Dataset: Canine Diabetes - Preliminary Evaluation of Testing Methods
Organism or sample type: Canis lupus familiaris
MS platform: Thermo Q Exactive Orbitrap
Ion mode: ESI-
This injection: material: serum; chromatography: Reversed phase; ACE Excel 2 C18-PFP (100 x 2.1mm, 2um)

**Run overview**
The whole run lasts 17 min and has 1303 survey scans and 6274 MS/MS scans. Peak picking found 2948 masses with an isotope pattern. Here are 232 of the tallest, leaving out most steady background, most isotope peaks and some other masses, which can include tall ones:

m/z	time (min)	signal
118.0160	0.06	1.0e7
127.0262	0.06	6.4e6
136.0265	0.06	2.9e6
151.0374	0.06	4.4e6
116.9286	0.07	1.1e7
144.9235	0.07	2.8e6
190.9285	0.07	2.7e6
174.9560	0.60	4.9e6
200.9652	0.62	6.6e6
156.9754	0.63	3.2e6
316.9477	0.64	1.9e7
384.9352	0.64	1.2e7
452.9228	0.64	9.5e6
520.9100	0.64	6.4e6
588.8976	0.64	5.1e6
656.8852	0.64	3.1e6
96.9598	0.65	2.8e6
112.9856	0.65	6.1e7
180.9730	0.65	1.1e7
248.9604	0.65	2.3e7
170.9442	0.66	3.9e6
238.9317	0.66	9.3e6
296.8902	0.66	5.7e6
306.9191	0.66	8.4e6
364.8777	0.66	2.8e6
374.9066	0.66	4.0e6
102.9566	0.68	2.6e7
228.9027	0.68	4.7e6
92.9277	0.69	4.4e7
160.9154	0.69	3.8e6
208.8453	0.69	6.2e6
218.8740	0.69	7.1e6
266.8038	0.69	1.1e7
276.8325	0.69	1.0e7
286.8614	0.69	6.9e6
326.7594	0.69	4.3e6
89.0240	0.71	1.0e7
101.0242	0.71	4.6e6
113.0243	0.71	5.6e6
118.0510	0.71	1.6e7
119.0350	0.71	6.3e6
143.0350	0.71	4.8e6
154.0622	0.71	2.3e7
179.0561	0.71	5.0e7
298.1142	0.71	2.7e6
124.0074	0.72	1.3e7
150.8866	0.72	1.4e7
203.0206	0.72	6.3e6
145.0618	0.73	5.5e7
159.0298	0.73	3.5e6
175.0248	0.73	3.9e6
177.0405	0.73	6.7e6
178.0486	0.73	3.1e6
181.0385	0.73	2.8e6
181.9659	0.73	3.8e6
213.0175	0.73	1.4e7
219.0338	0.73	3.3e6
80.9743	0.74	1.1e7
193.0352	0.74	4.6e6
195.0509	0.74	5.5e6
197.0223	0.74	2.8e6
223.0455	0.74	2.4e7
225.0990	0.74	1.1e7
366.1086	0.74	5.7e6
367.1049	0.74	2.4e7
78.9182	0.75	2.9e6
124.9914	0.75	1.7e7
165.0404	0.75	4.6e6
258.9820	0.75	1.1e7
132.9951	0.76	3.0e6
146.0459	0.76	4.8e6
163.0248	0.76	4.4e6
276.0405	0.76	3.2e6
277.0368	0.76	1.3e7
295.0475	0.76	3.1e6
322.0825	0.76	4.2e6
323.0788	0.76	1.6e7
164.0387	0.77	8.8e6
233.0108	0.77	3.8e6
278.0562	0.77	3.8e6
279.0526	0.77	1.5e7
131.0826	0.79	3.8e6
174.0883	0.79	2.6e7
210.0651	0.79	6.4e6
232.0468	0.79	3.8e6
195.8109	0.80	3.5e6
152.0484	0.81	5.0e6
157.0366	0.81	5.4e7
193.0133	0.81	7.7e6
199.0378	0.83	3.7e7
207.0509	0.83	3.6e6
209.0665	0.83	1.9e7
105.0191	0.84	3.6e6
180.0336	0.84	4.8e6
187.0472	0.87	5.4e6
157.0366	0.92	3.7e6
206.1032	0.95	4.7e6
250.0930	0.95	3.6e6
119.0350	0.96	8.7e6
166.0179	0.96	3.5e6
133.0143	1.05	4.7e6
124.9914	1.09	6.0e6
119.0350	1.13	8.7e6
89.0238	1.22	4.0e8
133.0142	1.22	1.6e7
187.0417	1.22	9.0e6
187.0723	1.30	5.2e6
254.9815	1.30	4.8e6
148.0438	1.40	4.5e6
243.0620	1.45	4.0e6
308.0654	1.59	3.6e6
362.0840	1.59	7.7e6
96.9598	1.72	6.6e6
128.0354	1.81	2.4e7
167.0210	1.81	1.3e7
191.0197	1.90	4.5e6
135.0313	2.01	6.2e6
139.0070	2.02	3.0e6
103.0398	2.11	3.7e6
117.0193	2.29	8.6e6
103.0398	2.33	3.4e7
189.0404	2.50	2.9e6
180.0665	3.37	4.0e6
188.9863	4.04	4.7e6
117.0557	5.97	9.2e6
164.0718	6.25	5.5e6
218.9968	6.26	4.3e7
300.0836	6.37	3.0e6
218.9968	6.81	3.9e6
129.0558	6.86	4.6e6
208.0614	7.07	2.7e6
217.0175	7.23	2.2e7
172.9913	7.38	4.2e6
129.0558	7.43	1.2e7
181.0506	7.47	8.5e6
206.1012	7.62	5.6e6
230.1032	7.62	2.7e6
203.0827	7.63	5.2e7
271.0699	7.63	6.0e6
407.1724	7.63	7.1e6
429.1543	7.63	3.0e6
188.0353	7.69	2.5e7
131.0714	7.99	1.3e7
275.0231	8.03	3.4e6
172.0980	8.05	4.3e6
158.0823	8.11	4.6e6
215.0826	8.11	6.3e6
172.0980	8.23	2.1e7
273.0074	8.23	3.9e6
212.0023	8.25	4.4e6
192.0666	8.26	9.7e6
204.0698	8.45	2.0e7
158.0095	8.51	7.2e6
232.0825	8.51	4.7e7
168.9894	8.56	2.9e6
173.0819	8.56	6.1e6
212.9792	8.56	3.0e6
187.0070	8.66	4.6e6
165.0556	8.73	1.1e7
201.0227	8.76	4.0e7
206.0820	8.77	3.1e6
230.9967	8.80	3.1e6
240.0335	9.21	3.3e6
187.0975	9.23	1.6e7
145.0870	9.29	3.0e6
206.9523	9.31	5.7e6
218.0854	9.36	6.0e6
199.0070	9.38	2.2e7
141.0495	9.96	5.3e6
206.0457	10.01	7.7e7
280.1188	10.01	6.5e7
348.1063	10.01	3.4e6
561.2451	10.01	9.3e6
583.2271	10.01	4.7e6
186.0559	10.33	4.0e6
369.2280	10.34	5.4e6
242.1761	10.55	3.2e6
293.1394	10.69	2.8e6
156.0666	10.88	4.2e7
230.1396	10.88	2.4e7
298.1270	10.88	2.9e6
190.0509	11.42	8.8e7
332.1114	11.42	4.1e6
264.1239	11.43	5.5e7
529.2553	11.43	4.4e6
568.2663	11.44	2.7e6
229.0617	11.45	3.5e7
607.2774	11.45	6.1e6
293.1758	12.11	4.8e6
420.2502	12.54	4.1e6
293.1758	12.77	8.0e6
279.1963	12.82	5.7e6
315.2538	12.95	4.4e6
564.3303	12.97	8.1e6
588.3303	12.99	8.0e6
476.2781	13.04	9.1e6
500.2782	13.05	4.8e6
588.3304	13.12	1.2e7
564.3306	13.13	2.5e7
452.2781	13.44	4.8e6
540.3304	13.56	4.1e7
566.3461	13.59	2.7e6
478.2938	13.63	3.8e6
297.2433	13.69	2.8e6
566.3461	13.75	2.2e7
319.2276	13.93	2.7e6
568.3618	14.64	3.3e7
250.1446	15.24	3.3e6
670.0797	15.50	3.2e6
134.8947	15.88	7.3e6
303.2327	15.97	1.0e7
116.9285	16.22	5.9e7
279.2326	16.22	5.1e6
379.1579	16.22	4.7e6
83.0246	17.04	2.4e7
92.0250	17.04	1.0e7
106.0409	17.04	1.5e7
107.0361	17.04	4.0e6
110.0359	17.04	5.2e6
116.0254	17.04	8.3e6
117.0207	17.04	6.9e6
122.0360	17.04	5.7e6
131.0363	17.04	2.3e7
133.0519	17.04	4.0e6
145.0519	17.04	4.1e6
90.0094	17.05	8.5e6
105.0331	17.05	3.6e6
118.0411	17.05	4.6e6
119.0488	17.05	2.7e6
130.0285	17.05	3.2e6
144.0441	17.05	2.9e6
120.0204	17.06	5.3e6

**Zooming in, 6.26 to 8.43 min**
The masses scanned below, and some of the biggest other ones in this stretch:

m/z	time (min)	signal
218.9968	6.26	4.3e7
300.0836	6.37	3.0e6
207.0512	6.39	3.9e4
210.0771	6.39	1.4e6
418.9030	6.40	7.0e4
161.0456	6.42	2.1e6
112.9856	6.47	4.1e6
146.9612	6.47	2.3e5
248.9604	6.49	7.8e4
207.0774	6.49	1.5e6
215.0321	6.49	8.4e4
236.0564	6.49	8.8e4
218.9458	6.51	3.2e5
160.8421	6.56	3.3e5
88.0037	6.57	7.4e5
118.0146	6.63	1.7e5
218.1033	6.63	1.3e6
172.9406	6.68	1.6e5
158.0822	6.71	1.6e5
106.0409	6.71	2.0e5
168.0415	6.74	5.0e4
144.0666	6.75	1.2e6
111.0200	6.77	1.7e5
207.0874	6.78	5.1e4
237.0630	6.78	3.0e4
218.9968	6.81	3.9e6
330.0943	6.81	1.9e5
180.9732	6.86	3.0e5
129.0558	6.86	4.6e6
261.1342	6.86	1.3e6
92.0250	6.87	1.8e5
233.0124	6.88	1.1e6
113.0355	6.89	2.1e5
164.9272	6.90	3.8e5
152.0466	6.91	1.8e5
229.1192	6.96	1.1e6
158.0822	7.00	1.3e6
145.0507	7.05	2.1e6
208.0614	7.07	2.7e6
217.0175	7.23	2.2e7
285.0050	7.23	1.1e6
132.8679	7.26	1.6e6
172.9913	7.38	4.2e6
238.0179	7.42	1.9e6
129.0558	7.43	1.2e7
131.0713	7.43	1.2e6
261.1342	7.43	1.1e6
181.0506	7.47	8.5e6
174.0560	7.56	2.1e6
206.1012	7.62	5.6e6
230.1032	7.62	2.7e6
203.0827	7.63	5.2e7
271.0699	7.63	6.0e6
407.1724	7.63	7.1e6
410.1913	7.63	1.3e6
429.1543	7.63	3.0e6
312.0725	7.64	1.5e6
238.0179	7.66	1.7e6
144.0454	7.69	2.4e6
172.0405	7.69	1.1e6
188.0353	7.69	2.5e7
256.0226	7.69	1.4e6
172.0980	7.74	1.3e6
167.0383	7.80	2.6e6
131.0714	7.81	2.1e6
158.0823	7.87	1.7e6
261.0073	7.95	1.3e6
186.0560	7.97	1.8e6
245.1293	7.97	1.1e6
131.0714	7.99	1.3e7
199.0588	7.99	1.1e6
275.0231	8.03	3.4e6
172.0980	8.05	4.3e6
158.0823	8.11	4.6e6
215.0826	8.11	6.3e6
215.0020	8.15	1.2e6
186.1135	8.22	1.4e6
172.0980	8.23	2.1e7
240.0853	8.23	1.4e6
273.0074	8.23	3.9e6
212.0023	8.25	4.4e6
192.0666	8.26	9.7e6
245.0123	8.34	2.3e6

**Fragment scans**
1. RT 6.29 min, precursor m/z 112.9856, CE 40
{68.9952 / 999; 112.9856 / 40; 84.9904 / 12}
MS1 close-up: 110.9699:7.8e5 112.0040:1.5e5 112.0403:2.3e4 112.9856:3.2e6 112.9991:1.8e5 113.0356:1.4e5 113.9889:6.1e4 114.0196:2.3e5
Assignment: Likely Trifluoroacetic acid, O=C(O)C(F)(F)F (C2HF3O2, [M-H]-).
Assigned peaks:
- 112.9856 = C2F3O2- precursor
- 68.9952 = CF3- (CO2 lost)
Structure candidates for C2HF3O2 [M-H]-, most likely first:
- Trifluoroacetic acid, O=C(O)C(F)(F)F, p=81%
- not listed, p=19%

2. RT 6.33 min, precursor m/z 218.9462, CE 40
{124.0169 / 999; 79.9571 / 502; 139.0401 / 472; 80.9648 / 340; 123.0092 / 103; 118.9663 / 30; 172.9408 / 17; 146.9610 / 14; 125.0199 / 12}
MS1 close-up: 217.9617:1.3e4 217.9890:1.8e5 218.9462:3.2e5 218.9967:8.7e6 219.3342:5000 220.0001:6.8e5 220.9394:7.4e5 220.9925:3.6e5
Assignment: Likely inorganic or metal-containing ion. A better scan would help confirm this. The spectrum may be mixed.

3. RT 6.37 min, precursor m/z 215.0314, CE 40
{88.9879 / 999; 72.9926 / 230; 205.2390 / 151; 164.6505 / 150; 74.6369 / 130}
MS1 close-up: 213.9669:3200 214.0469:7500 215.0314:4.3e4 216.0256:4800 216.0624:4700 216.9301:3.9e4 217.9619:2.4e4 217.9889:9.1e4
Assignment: Best ion formula, uncertain: C7H7N2O6-. Another ion of the same compound would help confirm this.
Assigned peaks:
- 88.9879 = C2HO4-
- 72.9926 = C2HO3-

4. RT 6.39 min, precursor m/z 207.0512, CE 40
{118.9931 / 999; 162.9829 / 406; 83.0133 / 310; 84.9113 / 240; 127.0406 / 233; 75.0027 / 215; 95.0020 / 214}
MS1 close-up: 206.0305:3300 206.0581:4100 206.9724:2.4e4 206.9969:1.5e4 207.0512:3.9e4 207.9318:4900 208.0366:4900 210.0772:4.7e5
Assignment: Ion formula C7H11O7-; adduct and structure open. A better scan would help confirm this. Much of the strong signal is not assigned to this ion. The spectrum may be mixed.

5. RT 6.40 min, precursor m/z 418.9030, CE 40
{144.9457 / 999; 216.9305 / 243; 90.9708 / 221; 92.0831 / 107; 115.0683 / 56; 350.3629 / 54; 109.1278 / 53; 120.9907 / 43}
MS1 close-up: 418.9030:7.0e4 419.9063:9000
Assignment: Likely inorganic or metal-containing ion.

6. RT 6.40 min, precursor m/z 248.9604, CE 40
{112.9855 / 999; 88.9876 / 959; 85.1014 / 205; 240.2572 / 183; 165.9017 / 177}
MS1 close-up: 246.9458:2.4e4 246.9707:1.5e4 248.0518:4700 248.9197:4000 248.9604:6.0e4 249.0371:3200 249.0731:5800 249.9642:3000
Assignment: Likely inorganic or metal-containing ion.

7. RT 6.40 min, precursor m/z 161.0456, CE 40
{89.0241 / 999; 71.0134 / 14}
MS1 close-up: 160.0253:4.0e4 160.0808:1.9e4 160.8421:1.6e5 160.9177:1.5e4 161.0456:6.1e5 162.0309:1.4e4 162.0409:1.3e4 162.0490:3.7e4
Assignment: Best ion formula, uncertain: C6H9O5-. Another ion of the same compound would help confirm this.
Assigned peaks:
- 89.0241 = C3H5O3- (C3H4O2 lost)

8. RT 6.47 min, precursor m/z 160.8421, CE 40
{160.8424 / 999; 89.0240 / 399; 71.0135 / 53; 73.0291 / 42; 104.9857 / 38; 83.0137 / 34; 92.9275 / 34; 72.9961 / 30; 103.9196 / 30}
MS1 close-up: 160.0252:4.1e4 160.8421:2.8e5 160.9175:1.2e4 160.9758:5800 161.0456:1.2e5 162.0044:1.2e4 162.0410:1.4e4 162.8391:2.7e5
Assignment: Unassigned.

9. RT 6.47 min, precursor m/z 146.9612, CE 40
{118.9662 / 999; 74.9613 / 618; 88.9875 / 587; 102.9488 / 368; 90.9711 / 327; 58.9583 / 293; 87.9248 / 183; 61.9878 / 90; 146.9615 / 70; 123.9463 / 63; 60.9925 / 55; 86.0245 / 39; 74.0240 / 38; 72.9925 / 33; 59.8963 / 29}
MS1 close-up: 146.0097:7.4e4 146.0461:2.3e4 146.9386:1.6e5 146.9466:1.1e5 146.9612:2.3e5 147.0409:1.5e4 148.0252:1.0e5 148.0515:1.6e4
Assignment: Likely inorganic or metal-containing ion. The spectrum may be mixed.

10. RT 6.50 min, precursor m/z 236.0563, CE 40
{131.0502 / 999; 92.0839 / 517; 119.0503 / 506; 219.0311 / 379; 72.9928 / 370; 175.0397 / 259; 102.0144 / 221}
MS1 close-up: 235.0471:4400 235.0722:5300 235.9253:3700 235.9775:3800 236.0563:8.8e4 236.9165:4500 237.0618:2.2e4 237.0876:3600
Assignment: Best ion formula, uncertain: C11H10NO5-.
Assigned peaks:
- 175.0397 = C10H7O3- (CH3NO2 lost)
- 131.0502 = C9H7O-
- 119.0503 = C8H7O-
- 72.9928 = C2HO3-

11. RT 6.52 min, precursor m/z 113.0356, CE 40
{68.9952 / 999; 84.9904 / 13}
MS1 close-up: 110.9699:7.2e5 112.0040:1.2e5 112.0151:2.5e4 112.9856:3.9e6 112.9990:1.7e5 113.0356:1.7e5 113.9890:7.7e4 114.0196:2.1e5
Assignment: Ion C4H5N2O2-, likely [M-H]- of C4H6N2O2; structure open. Much of the strong signal is not assigned to this ion. The spectrum may be mixed.

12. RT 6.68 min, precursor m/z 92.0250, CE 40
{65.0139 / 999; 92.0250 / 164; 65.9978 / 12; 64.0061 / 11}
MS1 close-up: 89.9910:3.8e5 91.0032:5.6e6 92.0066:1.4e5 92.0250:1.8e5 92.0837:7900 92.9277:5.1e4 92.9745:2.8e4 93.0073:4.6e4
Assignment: Ion C4H2N3-, likely [M-H]- of C4H3N3; structure open.
Assigned peaks:
- 92.0250 = C4H2N3- precursor
- 65.0139 = C3HN2- (HCN lost)
Structure candidates for C4H3N3 [M-H]-, most likely first:
- 2-(aminomethylidene)propanedinitrile, N#CC(C#N)=CN, p=29%
- 2-aminobut-2-enedinitrile, N#CC=C(N)C#N, p=5%
- 1H-pyrazole-4-carbonitrile, N#Cc1cn[nH]c1, p=4%
- not listed, p=62%

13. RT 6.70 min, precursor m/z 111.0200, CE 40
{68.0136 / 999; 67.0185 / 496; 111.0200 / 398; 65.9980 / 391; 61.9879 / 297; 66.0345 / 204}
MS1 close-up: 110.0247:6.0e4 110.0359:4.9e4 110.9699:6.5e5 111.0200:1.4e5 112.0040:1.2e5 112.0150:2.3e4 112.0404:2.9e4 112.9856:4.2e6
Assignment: Ion formula C4H3N2O2-; adduct and structure open.
Assigned peaks:
- 111.0200 = C4H3N2O2- precursor
- 68.0136 = C3H2NO- (HNCO lost)
- 65.9980 = C3NO- (CH3NO lost)

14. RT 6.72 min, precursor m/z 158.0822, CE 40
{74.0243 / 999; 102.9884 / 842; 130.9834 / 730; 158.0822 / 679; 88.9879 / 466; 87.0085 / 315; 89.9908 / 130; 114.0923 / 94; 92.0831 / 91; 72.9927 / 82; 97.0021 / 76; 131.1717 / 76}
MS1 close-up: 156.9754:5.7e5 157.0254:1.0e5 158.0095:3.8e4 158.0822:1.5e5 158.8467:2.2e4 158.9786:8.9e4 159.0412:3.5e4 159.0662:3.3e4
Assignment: Ion C7H12NO3-, likely [M-H]- of C7H13NO3; structure open. Much of the strong signal is not assigned to this ion.

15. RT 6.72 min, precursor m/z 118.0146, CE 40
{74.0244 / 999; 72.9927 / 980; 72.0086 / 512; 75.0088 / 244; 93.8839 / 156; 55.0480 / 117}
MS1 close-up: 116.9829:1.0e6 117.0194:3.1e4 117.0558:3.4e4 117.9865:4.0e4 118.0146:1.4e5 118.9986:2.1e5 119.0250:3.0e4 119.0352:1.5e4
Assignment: Ion formula C3H4NO4-; adduct and structure open.
Assigned peaks:
- 75.0088 = C2H3O3- (HNCO lost)
- 74.0244 = C2H4NO2- (CO2 lost)
- 72.9927 = C2HO3- (CH3NO lost)
- 72.0086 = C2H2NO2- (CH2O2 lost)

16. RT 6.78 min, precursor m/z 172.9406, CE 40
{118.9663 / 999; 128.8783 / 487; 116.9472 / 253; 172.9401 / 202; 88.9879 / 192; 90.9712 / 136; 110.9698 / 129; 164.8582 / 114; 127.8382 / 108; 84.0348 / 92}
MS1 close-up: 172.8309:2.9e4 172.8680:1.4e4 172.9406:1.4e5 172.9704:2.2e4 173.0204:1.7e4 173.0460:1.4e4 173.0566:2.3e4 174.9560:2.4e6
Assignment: Likely inorganic or metal-containing ion.

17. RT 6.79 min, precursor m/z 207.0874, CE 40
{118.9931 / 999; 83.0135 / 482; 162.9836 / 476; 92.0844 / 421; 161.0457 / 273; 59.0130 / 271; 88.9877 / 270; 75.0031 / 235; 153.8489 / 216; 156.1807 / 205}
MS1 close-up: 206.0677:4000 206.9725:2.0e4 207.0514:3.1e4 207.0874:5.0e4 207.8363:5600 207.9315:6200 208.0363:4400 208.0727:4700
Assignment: Best ion formula, uncertain: C8H15O6-. Much of the strong signal is not assigned to this ion. The spectrum may be mixed.

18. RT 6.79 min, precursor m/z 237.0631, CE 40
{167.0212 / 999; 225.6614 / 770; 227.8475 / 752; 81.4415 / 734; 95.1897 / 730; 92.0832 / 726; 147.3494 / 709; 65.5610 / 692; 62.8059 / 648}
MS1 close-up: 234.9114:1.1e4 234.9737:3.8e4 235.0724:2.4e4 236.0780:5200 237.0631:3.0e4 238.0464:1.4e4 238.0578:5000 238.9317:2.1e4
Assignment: Best ion formula, uncertain: C9H9N4O4-. Much of the strong signal is not assigned to this ion.

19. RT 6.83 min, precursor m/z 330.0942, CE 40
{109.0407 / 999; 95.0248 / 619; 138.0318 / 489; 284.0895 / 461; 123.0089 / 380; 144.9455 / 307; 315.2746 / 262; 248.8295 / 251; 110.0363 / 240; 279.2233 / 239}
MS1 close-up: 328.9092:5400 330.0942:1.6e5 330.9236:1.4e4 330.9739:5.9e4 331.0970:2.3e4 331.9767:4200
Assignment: Best ion formula, uncertain: C12H16N3O8-.
Assigned peaks:
- 284.0895 = C11H14N3O6- (CH2O2 lost)
- 138.0318 = C5H4N3O2-
- 110.0363 = C4H4N3O-
- 109.0407 = C5H5N2O-
- 95.0248 = C4H3N2O-

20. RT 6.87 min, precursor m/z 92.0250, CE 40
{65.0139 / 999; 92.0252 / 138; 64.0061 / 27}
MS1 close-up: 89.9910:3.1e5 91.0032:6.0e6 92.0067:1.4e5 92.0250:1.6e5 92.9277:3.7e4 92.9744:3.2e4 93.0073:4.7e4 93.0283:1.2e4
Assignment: Ion C4H2N3-, likely [M-H]- of C4H3N3; structure open.
Assigned peaks:
- 92.0252 = C4H2N3- precursor
- 65.0139 = C3HN2- (HCN lost)
Structure candidates for C4H3N3 [M-H]-, most likely first:
- 2-(aminomethylidene)propanedinitrile, N#CC(C#N)=CN, p=29%
- 2-aminobut-2-enedinitrile, N#CC=C(N)C#N, p=5%
- 1H-pyrazole-4-carbonitrile, N#Cc1cn[nH]c1, p=4%
- not listed, p=62%

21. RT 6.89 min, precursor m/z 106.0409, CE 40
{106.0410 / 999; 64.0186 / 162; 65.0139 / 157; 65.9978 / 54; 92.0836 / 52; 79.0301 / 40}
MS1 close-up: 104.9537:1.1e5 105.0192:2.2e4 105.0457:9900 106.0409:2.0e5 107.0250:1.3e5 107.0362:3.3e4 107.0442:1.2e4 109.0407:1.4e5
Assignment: Ion C5H4N3-, likely [M-H]- of C5H5N3; structure open.
Assigned peaks:
- 106.0410 = C5H4N3- precursor
- 79.0301 = C4H3N2- (HCN lost)
- 65.0139 = C3HN2- (C2H3N lost)
- 64.0186 = C4H2N- (CH2N2 lost)
Structure candidates for C5H5N3 [M-H]-, most likely first:
- 2-(1-aminoethylidene)propanedinitrile, CC(N)=C(C#N)C#N, p=6%
- CC(CC#N)=NC#N (in silico), p=5%
- not listed, p=89%

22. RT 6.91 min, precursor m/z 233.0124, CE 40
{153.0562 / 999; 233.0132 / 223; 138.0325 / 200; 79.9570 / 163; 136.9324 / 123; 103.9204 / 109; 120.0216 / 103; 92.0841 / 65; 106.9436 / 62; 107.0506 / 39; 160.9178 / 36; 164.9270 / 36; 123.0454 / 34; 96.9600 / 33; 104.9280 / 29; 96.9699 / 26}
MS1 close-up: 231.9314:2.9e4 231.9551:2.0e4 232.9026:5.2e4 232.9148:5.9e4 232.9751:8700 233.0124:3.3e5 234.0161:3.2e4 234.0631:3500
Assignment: Ion C8H9O6S-, likely [M-H]- of C8H10O6S; structure open.
Assigned peaks:
- 233.0132 = C8H9O6S- precursor
- 153.0562 = C8H9O3- (SO3 lost)
- 138.0325 = C7H6O3-•
- 120.0216 = C7H4O2-•
Structure candidates for C8H10O6S [M-H]-, most likely first:
- vanillyl alcohol 4-sulfate, COc1cc(CO)ccc1OS(=O)(=O)O, p=51%
- not listed, p=49%

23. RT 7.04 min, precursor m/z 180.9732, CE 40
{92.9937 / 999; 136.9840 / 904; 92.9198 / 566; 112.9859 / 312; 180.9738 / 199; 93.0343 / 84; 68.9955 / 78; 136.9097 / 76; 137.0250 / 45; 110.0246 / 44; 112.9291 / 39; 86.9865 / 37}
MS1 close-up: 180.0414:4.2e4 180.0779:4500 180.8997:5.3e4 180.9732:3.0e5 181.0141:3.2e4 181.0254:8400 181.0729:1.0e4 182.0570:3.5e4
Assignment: Likely inorganic or metal-containing ion.

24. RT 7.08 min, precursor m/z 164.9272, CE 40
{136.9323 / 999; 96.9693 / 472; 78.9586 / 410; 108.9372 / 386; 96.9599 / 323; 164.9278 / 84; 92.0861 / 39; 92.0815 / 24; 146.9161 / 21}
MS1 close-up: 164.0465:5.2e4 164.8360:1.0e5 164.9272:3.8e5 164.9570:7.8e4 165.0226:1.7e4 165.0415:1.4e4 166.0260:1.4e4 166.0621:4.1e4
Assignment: Likely inorganic or metal-containing ion.

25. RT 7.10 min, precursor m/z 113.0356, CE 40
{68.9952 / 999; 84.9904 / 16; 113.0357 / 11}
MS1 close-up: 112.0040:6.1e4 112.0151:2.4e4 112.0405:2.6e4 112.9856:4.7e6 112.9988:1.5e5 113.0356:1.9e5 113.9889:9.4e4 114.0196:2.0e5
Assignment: Ion C4H5N2O2-, likely [M-H]- of C4H6N2O2; structure open. Much of the strong signal is not assigned to this ion. The spectrum may be mixed.

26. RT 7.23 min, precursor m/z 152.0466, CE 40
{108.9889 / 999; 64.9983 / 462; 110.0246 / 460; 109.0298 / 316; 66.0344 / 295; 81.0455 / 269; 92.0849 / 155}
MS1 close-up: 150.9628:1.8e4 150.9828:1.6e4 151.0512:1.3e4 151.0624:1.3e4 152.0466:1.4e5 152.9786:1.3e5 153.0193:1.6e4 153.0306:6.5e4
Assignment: Best ion formula, uncertain: C6H6N3O2-. Much of the strong signal is not assigned to this ion.

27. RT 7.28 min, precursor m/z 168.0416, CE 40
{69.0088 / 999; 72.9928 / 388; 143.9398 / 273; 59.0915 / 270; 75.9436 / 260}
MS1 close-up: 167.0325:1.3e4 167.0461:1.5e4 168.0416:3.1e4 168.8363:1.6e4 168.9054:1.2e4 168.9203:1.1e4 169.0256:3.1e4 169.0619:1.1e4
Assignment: Best ion formula, uncertain: C6H6N3O3-. A better scan would help confirm this.
Assigned peaks:
- 72.9928 = C2HO3- (C4H5N3 lost)
- 69.0088 = C2HN2O- (C4H5NO2 lost)

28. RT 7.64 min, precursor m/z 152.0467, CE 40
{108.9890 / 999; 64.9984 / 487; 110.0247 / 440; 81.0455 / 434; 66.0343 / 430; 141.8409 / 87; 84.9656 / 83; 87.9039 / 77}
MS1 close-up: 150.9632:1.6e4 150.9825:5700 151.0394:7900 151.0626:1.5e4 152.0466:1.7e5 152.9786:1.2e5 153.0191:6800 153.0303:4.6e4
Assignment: Best ion formula, uncertain: C6H6N3O2-. Much of the strong signal is not assigned to this ion.

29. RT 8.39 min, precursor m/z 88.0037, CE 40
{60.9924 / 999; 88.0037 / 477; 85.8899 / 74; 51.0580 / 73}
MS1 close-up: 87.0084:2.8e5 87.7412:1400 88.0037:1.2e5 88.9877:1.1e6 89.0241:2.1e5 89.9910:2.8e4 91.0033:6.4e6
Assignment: Best ion formula, uncertain: C2H2NO3-.
Assigned peaks:
- 88.0037 = C2H2NO3- precursor
- 60.9924 = CHO3- (HCN lost)
Structure candidates for C2H3NO3 [M-H]-, most likely first:
- Oxamic acid, NC(=O)C(=O)O, p=37%
- not listed, p=63%

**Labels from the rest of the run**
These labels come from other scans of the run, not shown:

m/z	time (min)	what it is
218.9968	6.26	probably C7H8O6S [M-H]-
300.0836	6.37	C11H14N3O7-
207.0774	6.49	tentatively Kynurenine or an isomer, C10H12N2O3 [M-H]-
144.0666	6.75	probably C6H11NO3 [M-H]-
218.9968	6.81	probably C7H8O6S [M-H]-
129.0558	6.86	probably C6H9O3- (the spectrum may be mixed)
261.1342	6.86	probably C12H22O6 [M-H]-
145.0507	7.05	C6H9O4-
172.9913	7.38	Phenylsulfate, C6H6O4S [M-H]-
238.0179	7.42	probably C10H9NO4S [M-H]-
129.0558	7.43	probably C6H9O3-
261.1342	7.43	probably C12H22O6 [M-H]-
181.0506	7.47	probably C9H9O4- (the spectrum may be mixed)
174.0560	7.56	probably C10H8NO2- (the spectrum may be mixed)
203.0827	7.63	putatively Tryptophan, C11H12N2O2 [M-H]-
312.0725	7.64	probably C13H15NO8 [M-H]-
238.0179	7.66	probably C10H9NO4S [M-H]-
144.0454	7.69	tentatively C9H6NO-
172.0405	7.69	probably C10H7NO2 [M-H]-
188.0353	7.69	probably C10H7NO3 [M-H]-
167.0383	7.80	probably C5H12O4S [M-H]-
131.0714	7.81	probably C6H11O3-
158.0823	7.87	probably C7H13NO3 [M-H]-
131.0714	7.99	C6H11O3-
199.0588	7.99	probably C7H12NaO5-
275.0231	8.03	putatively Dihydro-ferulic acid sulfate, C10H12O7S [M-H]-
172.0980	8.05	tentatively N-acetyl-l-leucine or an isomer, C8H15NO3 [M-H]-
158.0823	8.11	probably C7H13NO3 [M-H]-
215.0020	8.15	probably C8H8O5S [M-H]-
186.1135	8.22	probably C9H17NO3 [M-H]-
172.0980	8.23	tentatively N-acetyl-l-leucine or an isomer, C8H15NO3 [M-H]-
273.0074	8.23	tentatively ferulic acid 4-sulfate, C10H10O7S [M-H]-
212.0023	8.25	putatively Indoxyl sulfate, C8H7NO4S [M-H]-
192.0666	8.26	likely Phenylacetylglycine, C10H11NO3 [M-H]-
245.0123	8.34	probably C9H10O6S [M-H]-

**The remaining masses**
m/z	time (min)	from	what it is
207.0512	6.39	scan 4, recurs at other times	probably C7H11O7- (the spectrum may be mixed) (perhaps background, or a peak's tail)
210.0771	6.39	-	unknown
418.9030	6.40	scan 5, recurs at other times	probably an inorganic or metal-containing ion (perhaps background, or a peak's tail)
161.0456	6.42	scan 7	tentatively C6H9O5-
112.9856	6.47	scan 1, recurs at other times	likely Trifluoroacetic acid, C2HF3O2 [M-H]-, usually a lab contaminant (perhaps background, or a peak's tail)
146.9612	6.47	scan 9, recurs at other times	probably an inorganic or metal-containing ion (perhaps background, or a peak's tail)
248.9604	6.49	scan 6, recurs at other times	probably an inorganic or metal-containing ion (perhaps background, or a peak's tail)
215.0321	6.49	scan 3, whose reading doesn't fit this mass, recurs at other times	unknown (perhaps background, or a peak's tail)
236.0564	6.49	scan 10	tentatively C11H10NO5-
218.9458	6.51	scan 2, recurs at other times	probably an inorganic or metal-containing ion (perhaps background, or a peak's tail)
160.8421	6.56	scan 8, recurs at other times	unknown (perhaps background, or a peak's tail)
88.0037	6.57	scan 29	tentatively C2H2NO3-
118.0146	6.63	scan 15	C3H4NO4-
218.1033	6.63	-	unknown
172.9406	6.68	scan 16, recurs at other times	probably an inorganic or metal-containing ion (perhaps background, or a peak's tail)
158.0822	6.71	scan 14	probably C7H13NO3 [M-H]- (the spectrum may be mixed)
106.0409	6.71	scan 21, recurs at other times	probably C5H5N3 [M-H]- (perhaps background, or a peak's tail)
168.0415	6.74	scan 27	tentatively C6H6N3O3-
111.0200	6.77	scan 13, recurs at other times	C4H3N2O2- (perhaps background, or a peak's tail)
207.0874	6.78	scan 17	tentatively C8H15O6- (the spectrum may be mixed)
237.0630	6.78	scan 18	tentatively C9H9N4O4- (the spectrum may be mixed)
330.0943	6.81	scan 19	tentatively C12H16N3O8-
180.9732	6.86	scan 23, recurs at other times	probably an inorganic or metal-containing ion (perhaps background, or a peak's tail)
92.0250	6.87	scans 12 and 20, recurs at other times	probably C4H3N3 [M-H]- (perhaps background, or a peak's tail)
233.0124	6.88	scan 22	probably C8H10O6S [M-H]-
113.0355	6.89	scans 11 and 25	probably C4H6N2O2 [M-H]- (the spectrum may be mixed)
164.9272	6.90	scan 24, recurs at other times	probably an inorganic or metal-containing ion (perhaps background, or a peak's tail)
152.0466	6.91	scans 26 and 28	tentatively C6H6N3O2- (the spectrum may be mixed)
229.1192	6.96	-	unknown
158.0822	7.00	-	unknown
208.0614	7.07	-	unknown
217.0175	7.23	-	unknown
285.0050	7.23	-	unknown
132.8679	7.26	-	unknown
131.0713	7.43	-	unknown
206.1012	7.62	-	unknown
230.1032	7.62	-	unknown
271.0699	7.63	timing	probably [M-H+HCOONa]- of the molecule that gives 203.0827 (putatively Tryptophan)
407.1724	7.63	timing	probably [2M-H]- of the molecule that gives 203.0827 (putatively Tryptophan)
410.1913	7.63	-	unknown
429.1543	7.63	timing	probably [2M+Na-2H]- of the molecule that gives 203.0827 (putatively Tryptophan)
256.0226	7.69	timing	probably [M-H+HCOONa]- of the molecule that gives 188.0353 (C10H7NO3)
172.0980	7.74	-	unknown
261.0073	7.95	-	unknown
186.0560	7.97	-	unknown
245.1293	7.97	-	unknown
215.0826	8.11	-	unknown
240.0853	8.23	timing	probably [M-H+HCOONa]- of the molecule that gives 172.0980 (tentatively N-acetyl-l-leucine or an isomer)

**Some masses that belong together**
- At 7.63 min, 4 masses probably come from one molecule, putatively Tryptophan (C11H12N2O2): 203.0827 [M-H]-, 271.0699 [M-H+HCOONa]-, 407.1724 [2M-H]- and 429.1543 [2M+Na-2H]-.
- At 7.69 min, 2 masses probably come from one molecule, C10H7NO3: 188.0353 [M-H]- and 256.0226 [M-H+HCOONa]-.
- At 8.23 min, 2 masses probably come from one molecule, tentatively N-acetyl-l-leucine or an isomer (C8H15NO3): 172.0980 [M-H]- and 240.0853 [M-H+HCOONa]-.